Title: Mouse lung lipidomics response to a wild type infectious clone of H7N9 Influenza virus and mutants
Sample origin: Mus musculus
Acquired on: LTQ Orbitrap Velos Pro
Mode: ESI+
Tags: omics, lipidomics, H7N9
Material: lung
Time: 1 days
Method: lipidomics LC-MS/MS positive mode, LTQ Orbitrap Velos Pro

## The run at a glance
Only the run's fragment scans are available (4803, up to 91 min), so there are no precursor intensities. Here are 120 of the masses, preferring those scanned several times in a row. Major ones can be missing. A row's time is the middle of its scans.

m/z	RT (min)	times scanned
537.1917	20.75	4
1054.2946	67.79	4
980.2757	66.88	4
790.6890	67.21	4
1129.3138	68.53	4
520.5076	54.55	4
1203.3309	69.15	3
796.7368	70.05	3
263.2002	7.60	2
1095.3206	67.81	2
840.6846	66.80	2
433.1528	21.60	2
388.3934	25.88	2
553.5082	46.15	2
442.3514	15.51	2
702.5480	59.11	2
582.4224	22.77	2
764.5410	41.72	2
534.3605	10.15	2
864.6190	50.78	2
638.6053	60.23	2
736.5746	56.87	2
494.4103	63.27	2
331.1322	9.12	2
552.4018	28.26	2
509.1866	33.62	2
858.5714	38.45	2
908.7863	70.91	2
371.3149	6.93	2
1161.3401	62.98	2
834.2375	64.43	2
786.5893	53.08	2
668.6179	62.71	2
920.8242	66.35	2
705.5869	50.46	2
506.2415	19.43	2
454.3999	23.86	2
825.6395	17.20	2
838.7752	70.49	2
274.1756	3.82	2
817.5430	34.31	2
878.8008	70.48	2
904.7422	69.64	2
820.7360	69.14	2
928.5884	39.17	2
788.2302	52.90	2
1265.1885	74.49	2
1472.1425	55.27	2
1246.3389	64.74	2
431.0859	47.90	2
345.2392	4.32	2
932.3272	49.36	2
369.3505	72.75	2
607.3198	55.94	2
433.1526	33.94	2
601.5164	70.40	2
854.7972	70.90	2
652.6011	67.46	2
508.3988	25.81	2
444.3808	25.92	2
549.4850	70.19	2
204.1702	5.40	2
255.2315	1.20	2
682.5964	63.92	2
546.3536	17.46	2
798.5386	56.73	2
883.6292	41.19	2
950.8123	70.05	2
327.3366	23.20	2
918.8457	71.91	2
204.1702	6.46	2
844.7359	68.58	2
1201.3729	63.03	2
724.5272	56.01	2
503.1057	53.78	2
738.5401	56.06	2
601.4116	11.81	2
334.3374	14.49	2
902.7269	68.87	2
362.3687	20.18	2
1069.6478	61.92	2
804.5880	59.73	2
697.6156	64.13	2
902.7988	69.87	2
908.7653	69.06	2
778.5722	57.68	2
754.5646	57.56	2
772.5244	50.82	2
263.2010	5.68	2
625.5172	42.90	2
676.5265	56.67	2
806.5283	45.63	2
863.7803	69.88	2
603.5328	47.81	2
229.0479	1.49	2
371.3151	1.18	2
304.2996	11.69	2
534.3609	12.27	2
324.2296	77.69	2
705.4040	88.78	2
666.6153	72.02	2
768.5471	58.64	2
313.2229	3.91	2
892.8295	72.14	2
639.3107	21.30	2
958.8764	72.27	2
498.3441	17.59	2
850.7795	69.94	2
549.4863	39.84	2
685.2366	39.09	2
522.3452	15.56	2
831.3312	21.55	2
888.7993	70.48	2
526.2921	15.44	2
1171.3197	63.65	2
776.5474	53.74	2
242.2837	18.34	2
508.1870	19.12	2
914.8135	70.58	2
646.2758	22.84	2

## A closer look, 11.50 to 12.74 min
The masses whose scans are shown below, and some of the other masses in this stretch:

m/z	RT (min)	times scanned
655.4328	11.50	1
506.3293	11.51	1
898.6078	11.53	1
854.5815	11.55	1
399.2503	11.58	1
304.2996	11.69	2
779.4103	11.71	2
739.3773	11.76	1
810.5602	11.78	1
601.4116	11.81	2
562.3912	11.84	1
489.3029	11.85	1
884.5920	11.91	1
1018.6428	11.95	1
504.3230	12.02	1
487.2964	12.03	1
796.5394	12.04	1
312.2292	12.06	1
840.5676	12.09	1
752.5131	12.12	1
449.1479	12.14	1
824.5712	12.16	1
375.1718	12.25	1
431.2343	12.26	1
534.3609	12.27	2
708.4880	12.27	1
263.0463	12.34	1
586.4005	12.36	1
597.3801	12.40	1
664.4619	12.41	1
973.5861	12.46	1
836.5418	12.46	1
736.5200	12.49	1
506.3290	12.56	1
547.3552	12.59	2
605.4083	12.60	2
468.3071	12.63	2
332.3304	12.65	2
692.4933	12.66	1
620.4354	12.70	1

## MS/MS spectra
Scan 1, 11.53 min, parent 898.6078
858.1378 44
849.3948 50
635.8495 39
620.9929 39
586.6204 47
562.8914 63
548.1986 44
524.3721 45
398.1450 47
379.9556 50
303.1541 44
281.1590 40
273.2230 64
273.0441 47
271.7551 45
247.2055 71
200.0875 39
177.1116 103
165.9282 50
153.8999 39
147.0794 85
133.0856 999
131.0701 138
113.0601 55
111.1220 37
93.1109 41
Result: Ion formula probably C45H88NO16+.
Peak assignments: m/z 113.0601 C6H9O2+; m/z 131.0701 C6H11O3+; m/z 133.0856 C6H13O3+; m/z 147.0794 C10H11O+; m/z 177.1116 C8H17O4+; m/z 247.2055 C17H27O+; m/z 273.0441 C7H13O11+; m/z 281.1590 C12H25O7+; m/z 398.1450 C18H24NO9+
Possible structures for C45H84O16 [M+NH4]+ (probability): CCCCCCCCCc1ccc(OCCOCCOCCOCCOCCOCCOCCOCCOCCOCCOCCOCCOCCOCCOCCO)cc1 8%; CCCCCCCCCc1ccccc1OCCOCCOCCOCCOCCOCCOCCOCCOCCOCCOCCOCCOCCOCCOCCO 6%; CCCCCC(C)(CC)c1ccc(OCCOCCOCCOCCOCCOCCOCCOCCOCCOCCOCCOCCOCCOCCOCCO)cc1 4%; CCCCCCC(C)(C)c1ccc(OCCOCCOCCOCCOCCOCCOCCOCCOCCOCCOCCOCCOCCOCCOCCO)cc1 4%; not listed 78%

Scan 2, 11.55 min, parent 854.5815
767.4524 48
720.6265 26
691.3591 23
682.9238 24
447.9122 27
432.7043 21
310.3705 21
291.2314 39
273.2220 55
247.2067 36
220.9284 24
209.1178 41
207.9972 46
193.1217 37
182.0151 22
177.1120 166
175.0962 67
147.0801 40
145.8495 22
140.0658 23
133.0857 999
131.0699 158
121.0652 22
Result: [M+NH4]+ of C43H80O15; a weak lead is CCCCCCCCCc1ccc(OCCOCCOCCOCCOCCOCCOCCOCCOCCOCCOCCOCCOCCOCCO)cc1 or something close to it.
Peak assignments: m/z 131.0699 C6H11O3+; m/z 133.0857 C6H13O3+; m/z 147.0801 C10H11O+; m/z 175.0962 C8H15O4+; m/z 177.1120 C8H17O4+; m/z 209.1178 C12H17O3+; m/z 273.2220 C19H29O+
Possible structures for C43H80O15 [M+NH4]+ (probability): CCCCCCCCCc1ccc(OCCOCCOCCOCCOCCOCCOCCOCCOCCOCCOCCOCCOCCOCCO)cc1 11%; CCC(C)CCC(CC)c1ccc(OCCOCCOCCOCCOCCOCCOCCOCCOCCOCCOCCOCCOCCOCCO)cc1 4%; CCCCCCC(C)(C)c1ccc(OCCOCCOCCOCCOCCOCCOCCOCCOCCOCCOCCOCCOCCOCCO)cc1 3%; not listed 82%

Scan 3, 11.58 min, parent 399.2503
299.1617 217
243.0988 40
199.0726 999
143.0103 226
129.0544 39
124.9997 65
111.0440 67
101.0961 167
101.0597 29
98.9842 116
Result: C18H39O7P, [M+H]+: Tri(butoxyethyl)phosphate or an isomer (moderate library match). CCCCOCCOP(=O)(OCCOCCCC)OCCOCCCC.
Peak assignments: m/z 98.9842 H4O4P+; m/z 101.0961 C6H13O+; m/z 124.9997 C2H6O4P+; m/z 143.0103 C2H8O5P+; m/z 199.0726 C6H16O5P+; m/z 243.0988 C8H20O6P+; m/z 299.1617 C12H28O6P+

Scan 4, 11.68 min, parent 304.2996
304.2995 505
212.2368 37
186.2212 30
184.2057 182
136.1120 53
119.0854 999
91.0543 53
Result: Ion formula C21H38N+; adduct and structure open. Likely class: Benzene and substituted derivatives.
Peak assignments: m/z 91.0543 C7H7+; m/z 119.0854 C9H11+; m/z 136.1120 C9H14N+; m/z 184.2057 C12H26N+; m/z 304.2995 precursor

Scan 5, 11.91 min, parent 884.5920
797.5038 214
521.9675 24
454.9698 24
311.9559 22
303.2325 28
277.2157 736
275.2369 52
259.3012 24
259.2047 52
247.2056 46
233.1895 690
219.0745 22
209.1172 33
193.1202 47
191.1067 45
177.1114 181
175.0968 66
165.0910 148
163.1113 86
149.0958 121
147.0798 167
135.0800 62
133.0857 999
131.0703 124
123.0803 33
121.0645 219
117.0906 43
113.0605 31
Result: Likely formula C44H82O16 ([M+NH4]+, ion C44H86NO16+).
Peak assignments: m/z 117.0906 C6H13O2+; m/z 121.0645 C8H9O+; m/z 131.0703 C6H11O3+; m/z 133.0857 C6H13O3+; m/z 135.0800 C9H11O+; m/z 147.0798 C10H11O+; m/z 149.0958 C10H13O+; m/z 163.1113 C11H15O+; m/z 165.0910 C10H13O2+; m/z 175.0968 C8H15O4+; m/z 177.1114 C8H17O4+; m/z 191.1067 C12H15O2+; m/z 233.1895 C16H25O+; m/z 247.2056 C17H27O+; m/z 259.2047 C18H27O+; m/z 275.2369 C19H31O+; m/z 277.2157 C18H29O2+
Possible structures for C44H82O16 [M+NH4]+ (probability): CC(C)(C)CC(C)(C)c1ccc(OCCOCCOCCOCCOCCOCCOCCOCCOCCOCCOCCOCCOCCOCCOCCO)cc1 42%; CCCCCCCCc1ccc(OCCOCCOCCOCCOCCOCCOCCOCCOCCOCCOCCOCCOCCOCCOCCO)cc1 12%; not listed 46%

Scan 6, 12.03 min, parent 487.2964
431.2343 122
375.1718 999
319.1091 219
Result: Likely formula C29H43O4P ([M+H]+, ion C29H44O4P+).
Peak assignments: m/z 319.1091 C17H20O4P+; m/z 375.1718 C21H28O4P+; m/z 431.2343 C25H36O4P+ (loss of C4H8)
Possible structures for C29H43O4P [M+H]+ (probability): CC(C)(C)c1cc2c(c(C(C)(C)C)c1)OP(=O)(O)Oc1c(cc(C(C)(C)C)cc1C(C)(C)C)C2 52%; CC(C)(C)c1ccc2c(C(C)(C)C)c1Cc1c(C(C)(C)C)ccc(c1C(C)(C)C)OP(=O)(O)O2 4%; COP1(=O)Oc2c(cc(C(C)(C)C)cc2C(C)(C)C)-c2cc(C(C)(C)C)cc(C(C)(C)C)c2O1 4%; CC(C)(C)c1cc2c(c(C(C)(C)C)c1)Cc1c(cc(C(C)(C)C)cc1C(C)(C)C)OP(=O)(O)O2 4%; not listed 36%

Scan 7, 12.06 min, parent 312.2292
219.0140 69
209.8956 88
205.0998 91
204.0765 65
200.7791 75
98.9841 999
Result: Ion formula probably C14H35NO4P+. Likely class: Organic phosphoric acids and derivatives. This scan alone may not settle the call.
Peak assignments: m/z 98.9841 H4O4P+

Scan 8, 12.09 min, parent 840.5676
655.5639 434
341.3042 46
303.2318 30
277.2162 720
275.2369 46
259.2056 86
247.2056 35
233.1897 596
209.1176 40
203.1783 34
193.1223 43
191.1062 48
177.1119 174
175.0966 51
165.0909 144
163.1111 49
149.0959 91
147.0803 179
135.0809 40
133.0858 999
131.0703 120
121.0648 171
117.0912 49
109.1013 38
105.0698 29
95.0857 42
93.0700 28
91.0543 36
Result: Likely formula C42H78O15 ([M+NH4]+, ion C42H82NO15+).
Peak assignments: m/z 95.0857 C7H11+; m/z 117.0912 C6H13O2+; m/z 121.0648 C8H9O+; m/z 131.0703 C6H11O3+; m/z 133.0858 C6H13O3+; m/z 147.0803 C10H11O+; m/z 149.0959 C10H13O+; m/z 163.1111 C11H15O+; m/z 165.0909 C10H13O2+; m/z 175.0966 C8H15O4+; m/z 177.1119 C8H17O4+; m/z 191.1062 C12H15O2+; m/z 193.1223 C12H17O2+; m/z 209.1176 C12H17O3+; m/z 233.1897 C16H25O+; m/z 259.2056 C18H27O+; m/z 275.2369 C19H31O+; m/z 277.2162 C18H29O2+; m/z 341.3042 C21H41O3+
Possible structures for C42H78O15 [M+NH4]+ (probability): Triton X-100.14, CC(C)(C)CC(C)(C)c1ccc(OCCOCCOCCOCCOCCOCCOCCOCCOCCOCCOCCOCCOCCOCCO)cc1 45%; CCCCCCCCc1ccc(OCCOCCOCCOCCOCCOCCOCCOCCOCCOCCOCCOCCOCCOCCO)cc1 15%; not listed 40%

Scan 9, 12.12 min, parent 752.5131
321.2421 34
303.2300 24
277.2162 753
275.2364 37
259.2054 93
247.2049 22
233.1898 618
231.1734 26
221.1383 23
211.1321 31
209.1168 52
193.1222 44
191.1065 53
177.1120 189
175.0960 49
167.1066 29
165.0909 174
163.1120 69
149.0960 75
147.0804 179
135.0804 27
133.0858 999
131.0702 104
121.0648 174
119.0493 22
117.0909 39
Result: [M+NH4]+ of C38H70O13; a weak lead is CC(C)(C)CC(C)(C)c1ccc(OCCOCCOCCOCCOCCOCCOCCOCCOCCOCCOCCOCCO)cc1 or something close to it.
Peak assignments: m/z 121.0648 C8H9O+; m/z 131.0702 C6H11O3+; m/z 133.0858 C6H13O3+; m/z 147.0804 C10H11O+; m/z 149.0960 C10H13O+; m/z 163.1120 C11H15O+; m/z 165.0909 C10H13O2+; m/z 175.0960 C8H15O4+; m/z 177.1120 C8H17O4+; m/z 191.1065 C12H15O2+; m/z 193.1222 C12H17O2+; m/z 209.1168 C12H17O3+; m/z 233.1898 C16H25O+; m/z 259.2054 C18H27O+; m/z 277.2162 C18H29O2+
Possible structures for C38H70O13 [M+NH4]+ (probability): CC(C)(C)CC(C)(C)c1ccc(OCCOCCOCCOCCOCCOCCOCCOCCOCCOCCOCCOCCO)cc1 42%; CCCCCCCCc1ccc(OCCOCCOCCOCCOCCOCCOCCOCCOCCOCCOCCOCCO)cc1 17%; not listed 41%

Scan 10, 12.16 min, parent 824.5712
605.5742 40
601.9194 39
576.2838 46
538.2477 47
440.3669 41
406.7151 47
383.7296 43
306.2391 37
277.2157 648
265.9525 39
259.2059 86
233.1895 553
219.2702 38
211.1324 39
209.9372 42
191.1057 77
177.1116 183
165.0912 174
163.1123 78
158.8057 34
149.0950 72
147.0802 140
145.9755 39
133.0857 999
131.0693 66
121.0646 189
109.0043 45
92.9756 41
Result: Small ions: 165.0912 C10H13O2+, 163.1123 C11H15O+, 133.0857 C6H13O3+, 121.0646 C8H9O+. Commonly read as 133.0857 (polyethylene glycol unit), though other structures fit.

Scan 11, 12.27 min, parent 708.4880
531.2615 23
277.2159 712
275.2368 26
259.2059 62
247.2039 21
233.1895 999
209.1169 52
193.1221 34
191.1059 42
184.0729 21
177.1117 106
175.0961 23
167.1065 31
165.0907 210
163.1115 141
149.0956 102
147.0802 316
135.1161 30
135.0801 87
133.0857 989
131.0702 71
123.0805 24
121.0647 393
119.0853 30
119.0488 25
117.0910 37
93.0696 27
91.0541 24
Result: Likely formula C36H66O12 ([M+NH4]+, ion C36H70NO12+).
Peak assignments: m/z 121.0647 C8H9O+; m/z 131.0702 C6H11O3+; m/z 133.0857 C6H13O3+; m/z 135.0801 C9H11O+; m/z 147.0802 C10H11O+; m/z 149.0956 C10H13O+; m/z 163.1115 C11H15O+; m/z 165.0907 C10H13O2+; m/z 177.1117 C8H17O4+; m/z 191.1059 C12H15O2+; m/z 209.1169 C12H17O3+; m/z 233.1895 C16H25O+; m/z 259.2059 C18H27O+; m/z 277.2159 C18H29O2+
Possible structures for C36H66O12 [M+NH4]+ (probability): Octoxynol-11, CC(C)(C)CC(C)(C)c1ccc(OCCOCCOCCOCCOCCOCCOCCOCCOCCOCCOCCO)cc1 44%; CCCCCCCCc1ccc(OCCOCCOCCOCCOCCOCCOCCOCCOCCOCCOCCO)cc1 20%; not listed 36%

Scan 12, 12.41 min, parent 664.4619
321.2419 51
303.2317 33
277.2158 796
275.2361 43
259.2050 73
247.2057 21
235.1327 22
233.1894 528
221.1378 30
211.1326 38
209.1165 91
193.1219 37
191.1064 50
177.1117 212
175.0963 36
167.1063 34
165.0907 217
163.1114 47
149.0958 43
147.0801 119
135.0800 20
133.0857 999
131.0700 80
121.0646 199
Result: [M+NH4]+ of C34H62O11; a weak lead is Oxtoxynol-10, CC(C)(C)CC(C)(C)c1ccc(OCCOCCOCCOCCOCCOCCOCCOCCOCCOCCO)cc1 or something close to it.
Peak assignments: m/z 121.0646 C8H9O+; m/z 131.0700 C6H11O3+; m/z 133.0857 C6H13O3+; m/z 147.0801 C10H11O+; m/z 149.0958 C10H13O+; m/z 163.1114 C11H15O+; m/z 165.0907 C10H13O2+; m/z 177.1117 C8H17O4+; m/z 191.1064 C12H15O2+; m/z 209.1165 C12H17O3+; m/z 233.1894 C16H25O+; m/z 259.2050 C18H27O+; m/z 275.2361 C19H31O+; m/z 277.2158 C18H29O2+; m/z 321.2419 C20H33O3+
Possible structures for C34H62O11 [M+NH4]+ (probability): Oxtoxynol-10, CC(C)(C)CC(C)(C)c1ccc(OCCOCCOCCOCCOCCOCCOCCOCCOCCOCCO)cc1 29%; CCCCCCCCc1ccc(OCCOCCOCCOCCOCCOCCOCCOCCOCCOCCO)cc1 9%; CCCCCC(C)(C)c1ccc(OCCOCCOCCOCCOCCOCCOCCOCCOCCOCCO)cc1 3%; not listed 59%

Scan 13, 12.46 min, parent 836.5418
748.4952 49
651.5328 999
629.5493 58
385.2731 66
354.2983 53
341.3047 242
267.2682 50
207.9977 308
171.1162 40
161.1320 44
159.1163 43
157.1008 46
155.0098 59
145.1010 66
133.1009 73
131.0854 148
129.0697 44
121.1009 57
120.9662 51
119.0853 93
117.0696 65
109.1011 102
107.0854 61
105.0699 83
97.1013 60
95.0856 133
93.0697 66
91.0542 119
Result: Level 3: PS 40:6 | C46H78NO10P | [M+H]+. Only the total of carbons and double bonds is known.
Peak assignments: m/z 91.0542 C7H7+; m/z 93.0697 C7H9+; m/z 95.0856 C7H11+; m/z 97.1013 C7H13+; m/z 105.0699 C8H9+; m/z 107.0854 C8H11+; m/z 109.1011 C8H13+; m/z 117.0696 C9H9+; m/z 119.0853 C9H11+; m/z 121.1009 C9H13+; m/z 129.0697 C10H9+; m/z 131.0854 C10H11+; m/z 133.1009 C10H13+; m/z 145.1010 C11H13+; m/z 155.0098 C3H8O5P+; m/z 157.1008 C12H13+; m/z 159.1163 C12H15+; m/z 161.1320 C12H17+; m/z 267.2682 C18H35O+; m/z 341.3047 C21H41O3+; m/z 385.2731 C25H37O3+; m/z 629.5493 C41H73O4+

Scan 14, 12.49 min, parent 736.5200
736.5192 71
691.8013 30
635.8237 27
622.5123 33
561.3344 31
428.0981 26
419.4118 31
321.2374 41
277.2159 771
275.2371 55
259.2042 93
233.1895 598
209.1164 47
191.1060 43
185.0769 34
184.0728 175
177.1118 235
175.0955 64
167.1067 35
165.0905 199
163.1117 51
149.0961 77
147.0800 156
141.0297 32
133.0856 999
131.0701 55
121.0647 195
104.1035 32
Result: Small ions: 163.1117 C11H15O+, 149.0961 C10H13O+, 131.0701 C6H11O3+, 121.0647 C8H9O+.

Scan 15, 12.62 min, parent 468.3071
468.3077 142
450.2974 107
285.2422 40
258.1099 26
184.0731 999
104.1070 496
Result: Lipid: LPC 14:0 (C22H46NO7P, [M+H]+).
Peak assignments: m/z 104.1070 C5H14NO+; m/z 184.0731 C5H15NO4P+; m/z 450.2974 C22H45NO6P+ (loss of H2O); m/z 468.3077 precursor

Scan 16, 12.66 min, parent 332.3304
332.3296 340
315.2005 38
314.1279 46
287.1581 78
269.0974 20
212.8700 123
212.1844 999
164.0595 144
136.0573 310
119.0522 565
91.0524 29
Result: Ion formula C23H42N+; adduct and structure open. This scan alone may not settle the call. Some main peaks are unassigned, so the spectrum may be mixed.

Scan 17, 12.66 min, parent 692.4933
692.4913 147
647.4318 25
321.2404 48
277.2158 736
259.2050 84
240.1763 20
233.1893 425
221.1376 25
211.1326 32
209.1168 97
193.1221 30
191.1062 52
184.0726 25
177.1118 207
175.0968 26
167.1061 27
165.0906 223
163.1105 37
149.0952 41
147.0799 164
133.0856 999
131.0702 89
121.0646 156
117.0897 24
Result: Likely formula C36H66O11 ([M+NH4]+, ion C36H70NO11+).
Peak assignments: m/z 121.0646 C8H9O+; m/z 131.0702 C6H11O3+; m/z 133.0856 C6H13O3+; m/z 147.0799 C10H11O+; m/z 149.0952 C10H13O+; m/z 165.0906 C10H13O2+; m/z 177.1118 C8H17O4+; m/z 191.1062 C12H15O2+; m/z 209.1168 C12H17O3+; m/z 233.1893 C16H25O+; m/z 259.2050 C18H27O+; m/z 277.2158 C18H29O2+; m/z 692.4913 precursor
Possible structures for C36H66O11 [M+NH4]+ (probability): CCCCCCCCCc1ccc(OCCOCCOCCOCCOCCOCCOCCOCCOCCOCCOC)cc1 10%; not listed 90%

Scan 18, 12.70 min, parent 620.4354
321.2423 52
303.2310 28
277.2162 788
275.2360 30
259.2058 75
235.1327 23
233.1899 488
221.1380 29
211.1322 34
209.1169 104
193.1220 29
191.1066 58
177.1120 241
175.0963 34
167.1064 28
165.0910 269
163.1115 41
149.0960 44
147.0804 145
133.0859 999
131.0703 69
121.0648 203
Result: [M+NH4]+ of C32H58O10; a weak lead is CCCCCCCCc1ccc(OCCOCCOCCOCCOCCOCCOCCOCCOCCO)cc1 or something close to it.
Peak assignments: m/z 121.0648 C8H9O+; m/z 131.0703 C6H11O3+; m/z 133.0859 C6H13O3+; m/z 147.0804 C10H11O+; m/z 149.0960 C10H13O+; m/z 163.1115 C11H15O+; m/z 165.0910 C10H13O2+; m/z 177.1120 C8H17O4+; m/z 191.1066 C12H15O2+; m/z 209.1169 C12H17O3+; m/z 233.1899 C16H25O+; m/z 259.2058 C18H27O+; m/z 277.2162 C18H29O2+; m/z 321.2423 C20H33O3+

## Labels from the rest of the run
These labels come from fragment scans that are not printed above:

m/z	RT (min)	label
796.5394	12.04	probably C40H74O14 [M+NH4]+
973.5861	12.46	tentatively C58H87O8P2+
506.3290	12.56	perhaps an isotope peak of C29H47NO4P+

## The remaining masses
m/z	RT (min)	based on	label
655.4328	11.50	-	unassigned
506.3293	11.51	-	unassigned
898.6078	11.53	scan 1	tentatively C45H88NO16+, in a PEG-type series, so probably a contaminant
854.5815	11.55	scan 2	tentatively CCCCCCCCCc1ccc(OCCOCCOCCOCCOCCOCCOCCOCCOCCOCCOCCOCCOCCOCCO)cc1 or an isomer, C43H80O15 [M+NH4]+, usually a lab contaminant
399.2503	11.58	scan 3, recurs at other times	tentatively Tri(butoxyethyl)phosphate or an isomer, C18H39O7P [M+H]+, usually a lab contaminant (perhaps background, or a peak's tail)
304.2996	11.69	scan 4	C21H38N+
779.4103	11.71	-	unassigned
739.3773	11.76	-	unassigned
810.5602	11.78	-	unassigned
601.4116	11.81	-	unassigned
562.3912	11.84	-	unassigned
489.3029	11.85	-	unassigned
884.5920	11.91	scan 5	probably C44H82O16 [M+NH4]+
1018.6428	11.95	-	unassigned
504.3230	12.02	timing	probably [M+NH4]+ of the molecule that gives 487.2964 (C29H43O4P)
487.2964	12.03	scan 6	probably C29H43O4P [M+H]+
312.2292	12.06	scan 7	tentatively C14H35NO4P+
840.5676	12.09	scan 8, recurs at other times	probably C42H78O15 [M+NH4]+ (perhaps background, or a peak's tail)
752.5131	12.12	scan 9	tentatively CC(C)(C)CC(C)(C)c1ccc(OCCOCCOCCOCCOCCOCCOCCOCCOCCOCCOCCOCCO)cc1 or an isomer, C38H70O13 [M+NH4]+, usually a lab contaminant
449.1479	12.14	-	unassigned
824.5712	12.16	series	likely a PEG-type polymer or detergent, in a series with steps of C2H4O
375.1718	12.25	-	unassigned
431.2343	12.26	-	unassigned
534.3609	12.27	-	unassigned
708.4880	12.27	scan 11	probably C36H66O12 [M+NH4]+
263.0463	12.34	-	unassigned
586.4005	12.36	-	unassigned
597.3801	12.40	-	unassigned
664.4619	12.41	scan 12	tentatively Oxtoxynol-10 or an isomer, C34H62O11 [M+NH4]+, usually a lab contaminant
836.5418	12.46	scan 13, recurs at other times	PS 40:6, C46H78NO10P [M+H]+ (perhaps background, or a peak's tail)
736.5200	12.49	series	likely a PEG-type polymer or detergent, in a series with steps of C2H4O
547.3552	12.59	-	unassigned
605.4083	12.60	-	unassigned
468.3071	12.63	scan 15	LPC 14:0, C22H46NO7P [M+H]+
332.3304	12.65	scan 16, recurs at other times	probably C23H42N+ (the spectrum may be mixed) (perhaps background, or a peak's tail)
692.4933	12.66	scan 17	probably C36H66O11 [M+NH4]+, in a PEG-type series, so probably a contaminant
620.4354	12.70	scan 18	tentatively CCCCCCCCc1ccc(OCCOCCOCCOCCOCCOCCOCCOCCOCCO)cc1 or an isomer, C32H58O10 [M+NH4]+, usually a lab contaminant

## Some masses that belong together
- At 12.03 min, 2 masses probably come from one molecule, C29H43O4P: 487.2964 [M+H]+ and 504.3230 [M+NH4]+.